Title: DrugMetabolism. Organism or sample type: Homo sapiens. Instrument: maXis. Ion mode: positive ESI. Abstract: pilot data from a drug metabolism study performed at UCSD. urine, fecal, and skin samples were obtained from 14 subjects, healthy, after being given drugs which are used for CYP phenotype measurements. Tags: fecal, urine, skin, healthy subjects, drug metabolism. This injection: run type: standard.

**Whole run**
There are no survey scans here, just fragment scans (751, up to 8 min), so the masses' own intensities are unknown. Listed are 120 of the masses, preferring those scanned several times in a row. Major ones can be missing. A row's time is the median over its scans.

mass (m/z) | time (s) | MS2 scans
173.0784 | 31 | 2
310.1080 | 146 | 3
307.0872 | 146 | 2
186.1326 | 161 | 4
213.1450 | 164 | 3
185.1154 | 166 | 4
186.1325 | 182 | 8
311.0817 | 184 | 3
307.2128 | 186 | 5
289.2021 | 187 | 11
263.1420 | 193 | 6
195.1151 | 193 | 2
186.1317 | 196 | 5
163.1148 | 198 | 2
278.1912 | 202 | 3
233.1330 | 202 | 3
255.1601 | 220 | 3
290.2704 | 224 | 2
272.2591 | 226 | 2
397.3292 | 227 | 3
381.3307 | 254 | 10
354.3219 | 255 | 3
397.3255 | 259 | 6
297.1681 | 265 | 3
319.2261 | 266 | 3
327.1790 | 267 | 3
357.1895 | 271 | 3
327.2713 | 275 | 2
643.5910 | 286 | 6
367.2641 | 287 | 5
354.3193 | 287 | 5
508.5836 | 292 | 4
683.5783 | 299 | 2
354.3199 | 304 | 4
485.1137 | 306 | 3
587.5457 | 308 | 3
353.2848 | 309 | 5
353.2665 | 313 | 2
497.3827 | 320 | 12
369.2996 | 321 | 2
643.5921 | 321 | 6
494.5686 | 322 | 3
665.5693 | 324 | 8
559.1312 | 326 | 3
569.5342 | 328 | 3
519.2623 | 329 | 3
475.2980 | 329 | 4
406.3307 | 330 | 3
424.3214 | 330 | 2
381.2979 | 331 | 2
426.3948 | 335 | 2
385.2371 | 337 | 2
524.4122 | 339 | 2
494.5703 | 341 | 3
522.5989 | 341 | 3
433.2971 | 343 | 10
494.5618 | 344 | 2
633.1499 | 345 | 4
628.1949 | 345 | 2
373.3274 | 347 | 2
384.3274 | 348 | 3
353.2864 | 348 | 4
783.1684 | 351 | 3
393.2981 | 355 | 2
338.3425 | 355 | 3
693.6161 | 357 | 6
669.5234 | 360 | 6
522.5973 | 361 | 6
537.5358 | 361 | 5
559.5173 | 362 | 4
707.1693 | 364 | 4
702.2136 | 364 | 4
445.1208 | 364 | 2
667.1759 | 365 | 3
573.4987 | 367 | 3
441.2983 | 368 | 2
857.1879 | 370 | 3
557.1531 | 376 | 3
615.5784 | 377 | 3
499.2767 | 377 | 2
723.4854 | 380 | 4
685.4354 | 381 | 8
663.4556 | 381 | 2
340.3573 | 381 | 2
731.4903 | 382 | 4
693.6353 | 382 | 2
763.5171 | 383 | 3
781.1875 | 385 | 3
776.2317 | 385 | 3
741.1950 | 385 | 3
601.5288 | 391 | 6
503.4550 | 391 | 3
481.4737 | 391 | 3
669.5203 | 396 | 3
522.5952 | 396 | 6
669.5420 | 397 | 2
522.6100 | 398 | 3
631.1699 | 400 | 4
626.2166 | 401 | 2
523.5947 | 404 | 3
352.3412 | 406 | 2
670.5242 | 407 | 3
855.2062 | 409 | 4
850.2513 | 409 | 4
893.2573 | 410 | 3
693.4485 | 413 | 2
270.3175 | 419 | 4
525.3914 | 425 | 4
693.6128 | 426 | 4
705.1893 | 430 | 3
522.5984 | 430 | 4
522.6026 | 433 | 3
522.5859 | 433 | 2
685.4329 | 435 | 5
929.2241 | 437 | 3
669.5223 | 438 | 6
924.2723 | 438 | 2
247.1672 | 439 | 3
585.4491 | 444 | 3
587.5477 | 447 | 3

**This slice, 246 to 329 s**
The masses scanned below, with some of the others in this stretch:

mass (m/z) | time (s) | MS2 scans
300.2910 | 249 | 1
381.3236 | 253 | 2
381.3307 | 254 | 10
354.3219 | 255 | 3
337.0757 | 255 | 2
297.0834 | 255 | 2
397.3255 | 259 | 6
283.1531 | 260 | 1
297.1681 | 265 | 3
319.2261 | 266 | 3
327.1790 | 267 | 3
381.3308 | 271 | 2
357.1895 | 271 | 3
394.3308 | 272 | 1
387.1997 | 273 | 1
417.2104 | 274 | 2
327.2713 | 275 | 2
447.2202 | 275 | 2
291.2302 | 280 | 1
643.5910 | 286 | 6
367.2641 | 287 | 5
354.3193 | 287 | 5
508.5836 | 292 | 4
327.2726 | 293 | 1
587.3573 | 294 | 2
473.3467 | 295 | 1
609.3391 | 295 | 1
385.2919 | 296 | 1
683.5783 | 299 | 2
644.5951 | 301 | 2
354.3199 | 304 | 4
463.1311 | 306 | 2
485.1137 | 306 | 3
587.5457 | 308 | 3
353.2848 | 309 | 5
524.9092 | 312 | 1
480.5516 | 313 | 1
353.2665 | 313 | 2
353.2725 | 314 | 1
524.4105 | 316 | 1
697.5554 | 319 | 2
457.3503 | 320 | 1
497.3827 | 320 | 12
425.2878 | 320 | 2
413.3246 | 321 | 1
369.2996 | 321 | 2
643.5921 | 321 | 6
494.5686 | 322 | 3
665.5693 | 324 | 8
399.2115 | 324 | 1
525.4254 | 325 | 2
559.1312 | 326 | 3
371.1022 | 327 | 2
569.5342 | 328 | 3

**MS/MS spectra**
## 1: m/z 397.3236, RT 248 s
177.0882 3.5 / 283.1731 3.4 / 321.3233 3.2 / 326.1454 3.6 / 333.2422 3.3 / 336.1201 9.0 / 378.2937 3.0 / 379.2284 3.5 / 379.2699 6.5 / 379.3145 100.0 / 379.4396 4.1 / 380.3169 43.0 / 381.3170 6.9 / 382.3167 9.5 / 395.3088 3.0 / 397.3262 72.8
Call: Mass differences fit H2O to 379.3145. Ranked ion formulas (unconfirmed): C24H46O2P+ 0.17; C23H45N2OS+ 0.14.

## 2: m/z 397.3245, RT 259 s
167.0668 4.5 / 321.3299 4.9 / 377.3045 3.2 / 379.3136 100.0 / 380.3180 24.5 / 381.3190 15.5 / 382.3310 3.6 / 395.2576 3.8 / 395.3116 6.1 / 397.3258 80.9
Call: Mass differences fit H2O to 379.3136. Ranked ion formulas (unconfirmed): C23H45N2OS+ 0.15.

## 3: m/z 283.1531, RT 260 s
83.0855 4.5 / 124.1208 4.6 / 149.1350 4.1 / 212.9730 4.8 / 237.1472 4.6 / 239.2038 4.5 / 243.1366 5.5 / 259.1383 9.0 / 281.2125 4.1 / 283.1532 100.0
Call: Ion formula C15H23O5+; adduct and structure open. This scan alone may not settle the call.

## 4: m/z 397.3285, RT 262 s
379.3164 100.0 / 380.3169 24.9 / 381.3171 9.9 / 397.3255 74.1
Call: Mass differences fit H2O to 379.3164. Ranked ion formulas (unconfirmed): C24H45O4+ 0.81. If right, neutral C24H44O4, [M+H]+.

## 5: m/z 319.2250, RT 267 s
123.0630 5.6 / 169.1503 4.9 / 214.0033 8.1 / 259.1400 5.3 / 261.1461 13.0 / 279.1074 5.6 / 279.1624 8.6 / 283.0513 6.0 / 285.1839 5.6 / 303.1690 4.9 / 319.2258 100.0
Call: Best ion formula, uncertain: C20H31O3+. This scan alone may not settle the call.

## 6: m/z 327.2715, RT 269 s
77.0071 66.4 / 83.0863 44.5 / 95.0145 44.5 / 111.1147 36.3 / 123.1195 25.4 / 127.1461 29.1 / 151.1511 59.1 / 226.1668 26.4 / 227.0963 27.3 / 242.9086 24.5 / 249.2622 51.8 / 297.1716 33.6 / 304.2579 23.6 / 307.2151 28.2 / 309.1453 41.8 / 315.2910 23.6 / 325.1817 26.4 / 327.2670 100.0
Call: Small ions: 127.1461 C9H19+, 111.1147 C8H15+, 83.0863 C6H11+.

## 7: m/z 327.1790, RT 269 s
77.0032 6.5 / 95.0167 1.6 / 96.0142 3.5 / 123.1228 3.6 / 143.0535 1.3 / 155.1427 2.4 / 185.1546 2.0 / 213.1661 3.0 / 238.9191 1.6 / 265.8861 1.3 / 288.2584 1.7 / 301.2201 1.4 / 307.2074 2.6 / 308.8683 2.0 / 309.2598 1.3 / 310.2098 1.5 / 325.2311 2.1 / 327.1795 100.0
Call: Unassigned.

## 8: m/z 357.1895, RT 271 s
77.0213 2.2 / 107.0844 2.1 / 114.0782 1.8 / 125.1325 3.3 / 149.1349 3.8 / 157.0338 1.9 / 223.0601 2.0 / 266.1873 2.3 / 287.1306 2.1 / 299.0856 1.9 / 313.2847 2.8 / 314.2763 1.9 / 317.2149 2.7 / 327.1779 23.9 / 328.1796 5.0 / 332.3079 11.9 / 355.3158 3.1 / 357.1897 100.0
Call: Mass differences fit CH2O to 327.1779. Small ions: 125.1325 C9H17+, 77.0213 C2H5O3+.

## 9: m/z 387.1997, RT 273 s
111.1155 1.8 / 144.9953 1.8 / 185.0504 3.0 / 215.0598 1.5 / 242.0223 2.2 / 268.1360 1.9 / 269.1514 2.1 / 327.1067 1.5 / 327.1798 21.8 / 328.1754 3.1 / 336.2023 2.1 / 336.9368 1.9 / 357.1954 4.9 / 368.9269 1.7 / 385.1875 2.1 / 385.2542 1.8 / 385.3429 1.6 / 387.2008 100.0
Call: Mass differences fit C2H4O2 to 327.1798. Small ions: 111.1155 C8H15+.

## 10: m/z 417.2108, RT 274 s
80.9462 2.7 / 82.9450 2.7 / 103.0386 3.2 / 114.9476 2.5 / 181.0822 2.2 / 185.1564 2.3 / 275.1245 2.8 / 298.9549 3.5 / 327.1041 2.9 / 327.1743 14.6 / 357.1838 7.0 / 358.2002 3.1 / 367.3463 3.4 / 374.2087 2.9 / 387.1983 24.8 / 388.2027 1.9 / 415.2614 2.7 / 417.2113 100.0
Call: Mass differences fit CH2O to 387.1983. Small ions: 103.0386 C4H7O3+.

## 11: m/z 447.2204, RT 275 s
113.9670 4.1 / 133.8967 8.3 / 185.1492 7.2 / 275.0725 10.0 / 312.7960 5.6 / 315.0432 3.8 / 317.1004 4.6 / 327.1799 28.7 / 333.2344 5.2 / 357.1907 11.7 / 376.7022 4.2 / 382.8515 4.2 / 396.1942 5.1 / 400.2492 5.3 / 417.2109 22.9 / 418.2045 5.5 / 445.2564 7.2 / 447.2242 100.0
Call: Mass differences fit CH2O to 417.2109.

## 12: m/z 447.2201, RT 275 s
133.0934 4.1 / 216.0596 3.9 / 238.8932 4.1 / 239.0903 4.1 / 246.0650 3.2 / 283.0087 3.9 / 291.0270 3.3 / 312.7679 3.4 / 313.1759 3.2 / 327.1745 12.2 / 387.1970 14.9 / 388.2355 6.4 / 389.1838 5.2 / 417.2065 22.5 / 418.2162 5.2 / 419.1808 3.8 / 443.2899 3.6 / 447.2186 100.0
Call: Mass differences fit CH2O to 417.2065, C2H4O2 to 387.1970.

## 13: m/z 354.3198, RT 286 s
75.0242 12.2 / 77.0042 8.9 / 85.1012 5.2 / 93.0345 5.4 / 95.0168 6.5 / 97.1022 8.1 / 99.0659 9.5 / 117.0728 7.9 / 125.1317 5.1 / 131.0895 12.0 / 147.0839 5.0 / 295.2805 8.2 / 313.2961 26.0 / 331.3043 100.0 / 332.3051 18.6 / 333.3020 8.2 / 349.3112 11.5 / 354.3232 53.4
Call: Small ions: 125.1317 C9H17+, 97.1022 C7H13+, 85.1012 C6H13+.

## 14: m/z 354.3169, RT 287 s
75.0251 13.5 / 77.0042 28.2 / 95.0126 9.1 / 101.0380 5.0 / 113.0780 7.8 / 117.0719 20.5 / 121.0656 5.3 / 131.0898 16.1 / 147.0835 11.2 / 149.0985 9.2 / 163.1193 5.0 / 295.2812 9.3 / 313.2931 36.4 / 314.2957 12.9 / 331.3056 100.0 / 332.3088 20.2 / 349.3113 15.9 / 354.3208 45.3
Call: Best ion formula, uncertain: C23H41NNa+. This ion alone may not settle the call. Much of the strong signal is not assigned to this ion.

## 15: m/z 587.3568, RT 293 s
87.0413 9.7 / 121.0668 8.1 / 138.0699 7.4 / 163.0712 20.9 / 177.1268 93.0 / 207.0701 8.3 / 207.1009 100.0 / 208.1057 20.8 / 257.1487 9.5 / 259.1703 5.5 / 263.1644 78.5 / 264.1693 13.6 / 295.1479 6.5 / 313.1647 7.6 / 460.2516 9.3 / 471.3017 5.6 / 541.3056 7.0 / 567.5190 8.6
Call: Likely Cc1cc(CCC(=O)OCCOCCOCCOC(=O)CCc2cc(C)c(O)c(C(C)(C)C)c2)cc(C(C)(C)C)c1O (C34H50O8, [M+H]+). (p = 0.86).
Annotated peaks:
- 313.1647 = C16H25O6+
- 295.1479 = C23H19+
- 263.1644 = C16H23O3+ (*CCOC(=O)CCc1cc(C)c(O)c(C(C)(C)C)c1)
- 259.1703 = C17H23O2+
- 207.1009 = C12H15O3+
- 177.1268 = C12H17O+ (*Cc1cc(C)c(O)c(C(C)(C)C)c1)
Possible structures for C34H50O8 [M+H]+ (probability):
- Cc1cc(CCC(=O)OCCOCCOCCOC(=O)CCc2cc(C)c(O)c(C(C)(C)C)c2)cc(C(C)(C)C)c1O, p=0.86
- none of these, p=0.14

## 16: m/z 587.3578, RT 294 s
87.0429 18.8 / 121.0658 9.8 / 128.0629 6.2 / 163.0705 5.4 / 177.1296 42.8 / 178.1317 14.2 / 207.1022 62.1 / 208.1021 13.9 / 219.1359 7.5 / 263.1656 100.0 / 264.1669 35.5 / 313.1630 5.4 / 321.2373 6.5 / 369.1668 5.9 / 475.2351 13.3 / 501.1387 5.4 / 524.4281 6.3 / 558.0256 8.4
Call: [M+H]+ of C34H50O8; best candidate, uncertain: Cc1cc(CCC(=O)OCCOCCOCCOC(=O)CCc2cc(C)c(O)c(C(C)(C)C)c2)cc(C(C)(C)C)c1O. (p = 0.58). Class: Benzene and substituted derivatives.
Annotated peaks:
- 475.2351 = C26H35O8+
- 369.1668 = C22H25O5+
- 313.1630 = C16H25O6+
- 263.1656 = C16H23O3+
- 219.1359 = C14H19O2+
- 207.1022 = C12H15O3+
- 121.0658 = C8H9O+
- 87.0429 = C4H7O2+
Possible structures for C34H50O8 [M+H]+ (probability):
- Cc1cc(CCC(=O)OCCOCCOCCOC(=O)CCc2cc(C)c(O)c(C(C)(C)C)c2)cc(C(C)(C)C)c1O, p=0.58
- none of these, p=0.42

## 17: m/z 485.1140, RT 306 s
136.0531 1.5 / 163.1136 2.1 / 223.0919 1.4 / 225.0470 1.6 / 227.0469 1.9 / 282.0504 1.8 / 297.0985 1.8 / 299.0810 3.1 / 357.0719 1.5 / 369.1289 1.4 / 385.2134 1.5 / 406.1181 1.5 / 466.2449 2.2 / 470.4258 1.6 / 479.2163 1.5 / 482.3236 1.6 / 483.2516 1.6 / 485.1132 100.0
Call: Best ion formula, uncertain: C23H21F3N2NaO3S+. This ion alone may not settle the call. (p = 0.76).
Annotated peaks:
- 485.1132 = C23H21F3N2NaO3S+ (precursor)
- 406.1181 = C22H19F2NNaO3+
- 136.0531 = C6H8FNNa+

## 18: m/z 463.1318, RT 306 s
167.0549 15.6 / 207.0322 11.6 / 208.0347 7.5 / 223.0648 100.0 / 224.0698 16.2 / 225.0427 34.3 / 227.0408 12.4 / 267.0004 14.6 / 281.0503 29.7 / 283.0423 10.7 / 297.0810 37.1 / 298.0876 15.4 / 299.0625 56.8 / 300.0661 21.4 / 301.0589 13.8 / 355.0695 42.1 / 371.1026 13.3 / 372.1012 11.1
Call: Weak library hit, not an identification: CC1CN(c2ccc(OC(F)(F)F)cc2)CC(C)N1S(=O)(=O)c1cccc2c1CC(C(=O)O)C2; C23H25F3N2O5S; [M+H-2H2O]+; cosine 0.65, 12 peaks.

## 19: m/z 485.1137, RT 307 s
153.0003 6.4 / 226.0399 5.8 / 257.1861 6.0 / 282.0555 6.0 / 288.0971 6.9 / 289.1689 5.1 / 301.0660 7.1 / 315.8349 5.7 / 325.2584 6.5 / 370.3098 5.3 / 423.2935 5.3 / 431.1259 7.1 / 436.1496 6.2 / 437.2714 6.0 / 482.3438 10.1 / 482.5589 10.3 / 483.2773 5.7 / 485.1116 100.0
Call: Ion formula C23H21F3N2NaO3S+; adduct and structure open. This ion alone may not settle the call.

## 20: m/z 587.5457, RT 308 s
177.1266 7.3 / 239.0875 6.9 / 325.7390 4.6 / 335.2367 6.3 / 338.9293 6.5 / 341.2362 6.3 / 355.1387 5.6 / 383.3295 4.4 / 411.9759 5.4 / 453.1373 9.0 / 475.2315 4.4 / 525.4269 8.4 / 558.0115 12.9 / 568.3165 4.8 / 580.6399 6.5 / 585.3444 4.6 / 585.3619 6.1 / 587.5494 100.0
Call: Best ion formula, uncertain: C36H72N2NaO2+. This ion alone may not settle the call.

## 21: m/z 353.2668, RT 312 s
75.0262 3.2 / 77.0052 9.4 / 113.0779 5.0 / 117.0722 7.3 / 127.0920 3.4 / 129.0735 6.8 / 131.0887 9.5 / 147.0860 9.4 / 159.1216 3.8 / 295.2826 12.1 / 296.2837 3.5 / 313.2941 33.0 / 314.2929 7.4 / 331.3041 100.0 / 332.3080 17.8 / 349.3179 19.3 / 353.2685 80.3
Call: Best ion formula, uncertain: C19H38NaO4+. This ion alone may not settle the call. Much of the strong signal is not assigned to this ion.

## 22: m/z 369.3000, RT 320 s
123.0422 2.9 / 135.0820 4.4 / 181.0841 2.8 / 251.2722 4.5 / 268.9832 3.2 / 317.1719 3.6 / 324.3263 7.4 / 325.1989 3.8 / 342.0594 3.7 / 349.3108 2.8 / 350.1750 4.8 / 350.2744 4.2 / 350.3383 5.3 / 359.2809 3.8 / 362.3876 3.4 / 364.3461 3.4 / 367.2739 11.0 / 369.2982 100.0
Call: Best ion formula, uncertain: C20H42NaO4+. This ion alone may not settle the call.

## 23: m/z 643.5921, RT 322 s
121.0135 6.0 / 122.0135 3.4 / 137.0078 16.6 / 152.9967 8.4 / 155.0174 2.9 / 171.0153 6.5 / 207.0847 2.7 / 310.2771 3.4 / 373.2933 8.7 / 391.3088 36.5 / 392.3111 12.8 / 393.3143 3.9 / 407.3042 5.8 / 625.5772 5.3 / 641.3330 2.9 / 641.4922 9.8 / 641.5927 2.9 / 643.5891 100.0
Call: Mass differences fit H2O to 625.5772.

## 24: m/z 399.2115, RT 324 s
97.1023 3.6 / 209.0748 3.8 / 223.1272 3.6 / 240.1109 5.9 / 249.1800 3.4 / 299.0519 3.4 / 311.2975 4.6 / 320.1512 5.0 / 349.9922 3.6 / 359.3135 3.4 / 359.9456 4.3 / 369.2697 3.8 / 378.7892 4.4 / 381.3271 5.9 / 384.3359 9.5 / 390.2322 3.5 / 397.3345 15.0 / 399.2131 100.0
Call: Small ions: 97.1023 C7H13+.

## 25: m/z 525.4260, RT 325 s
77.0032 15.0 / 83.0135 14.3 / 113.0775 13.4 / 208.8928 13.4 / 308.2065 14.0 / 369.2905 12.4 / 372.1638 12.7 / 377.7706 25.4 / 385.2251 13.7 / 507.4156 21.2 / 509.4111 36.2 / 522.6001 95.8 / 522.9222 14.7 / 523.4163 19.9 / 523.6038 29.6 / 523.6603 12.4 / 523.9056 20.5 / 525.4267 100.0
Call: Mass differences fit H2O to 507.4156. Small ions: 83.0135 C4H3O2+.

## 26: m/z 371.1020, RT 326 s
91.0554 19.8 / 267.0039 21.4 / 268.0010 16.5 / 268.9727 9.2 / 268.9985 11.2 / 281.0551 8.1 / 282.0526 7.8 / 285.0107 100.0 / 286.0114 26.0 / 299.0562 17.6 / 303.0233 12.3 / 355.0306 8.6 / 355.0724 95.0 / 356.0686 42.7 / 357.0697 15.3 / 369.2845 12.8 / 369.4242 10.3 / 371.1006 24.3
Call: Likely siloxane background ion. (p = 0.95)

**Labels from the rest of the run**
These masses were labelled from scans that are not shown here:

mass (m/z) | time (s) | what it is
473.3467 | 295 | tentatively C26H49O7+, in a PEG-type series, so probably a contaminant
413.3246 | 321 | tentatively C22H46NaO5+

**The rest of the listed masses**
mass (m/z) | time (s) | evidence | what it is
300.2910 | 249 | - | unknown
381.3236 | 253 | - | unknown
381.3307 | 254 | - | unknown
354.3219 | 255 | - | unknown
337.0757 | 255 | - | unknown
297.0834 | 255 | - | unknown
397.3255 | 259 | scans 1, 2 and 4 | unknown
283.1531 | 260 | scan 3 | probably C15H23O5+
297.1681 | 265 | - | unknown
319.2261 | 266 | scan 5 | tentatively C20H31O3+
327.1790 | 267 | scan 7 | unknown
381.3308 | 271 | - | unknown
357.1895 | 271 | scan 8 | unknown
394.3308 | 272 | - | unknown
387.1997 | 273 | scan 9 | unknown
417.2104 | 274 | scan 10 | unknown
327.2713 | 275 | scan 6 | unknown
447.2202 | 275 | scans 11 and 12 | unknown
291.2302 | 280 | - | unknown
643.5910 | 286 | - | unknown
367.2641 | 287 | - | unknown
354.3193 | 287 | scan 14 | tentatively C23H41NNa+ (the spectrum may be mixed)
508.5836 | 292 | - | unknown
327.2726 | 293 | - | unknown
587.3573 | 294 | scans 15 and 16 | likely Cc1cc(CCC(=O)OCCOCCOCCOC(=O)CCc2cc(C)c(O)c(C(C)(C)C)c2)cc(C(C)(C)C)c1O, C34H50O8 [M+H]+, usually a lab contaminant
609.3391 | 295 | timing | probably [M+Na]+ of the molecule that gives 587.3573 (C34H50O8), usually a lab contaminant
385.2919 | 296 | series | probably a PEG-type polymer or detergent, one of a series 44.026 Da apart in neutral mass
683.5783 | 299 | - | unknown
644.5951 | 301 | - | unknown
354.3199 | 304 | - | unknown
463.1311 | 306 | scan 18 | unknown
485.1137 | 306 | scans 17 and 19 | tentatively C23H21F3N2NaO3S+
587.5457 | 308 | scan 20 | tentatively C36H72N2NaO2+
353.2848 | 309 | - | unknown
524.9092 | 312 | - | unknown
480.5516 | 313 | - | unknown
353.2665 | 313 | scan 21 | tentatively C19H38NaO4+ (the spectrum may be mixed)
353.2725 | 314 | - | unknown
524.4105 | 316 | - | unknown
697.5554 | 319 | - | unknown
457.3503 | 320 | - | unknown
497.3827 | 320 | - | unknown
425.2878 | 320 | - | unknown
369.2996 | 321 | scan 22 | tentatively C20H42NaO4+
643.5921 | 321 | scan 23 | unknown
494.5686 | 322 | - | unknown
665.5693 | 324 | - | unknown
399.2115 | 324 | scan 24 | unknown
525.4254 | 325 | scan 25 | unknown
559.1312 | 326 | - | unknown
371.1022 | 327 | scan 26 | probably a siloxane background ion
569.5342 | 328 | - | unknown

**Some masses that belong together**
- At 294 s, 2 masses probably come from one molecule, likely Cc1cc(CCC(=O)OCCOCCOCCOC(=O)CCc2cc(C)c(O)c(C(C)(C)C)c2)cc(C(C)(C)C)c1O (C34H50O8), usually a lab contaminant: 587.3573 [M+H]+ and 609.3391 [M+Na]+.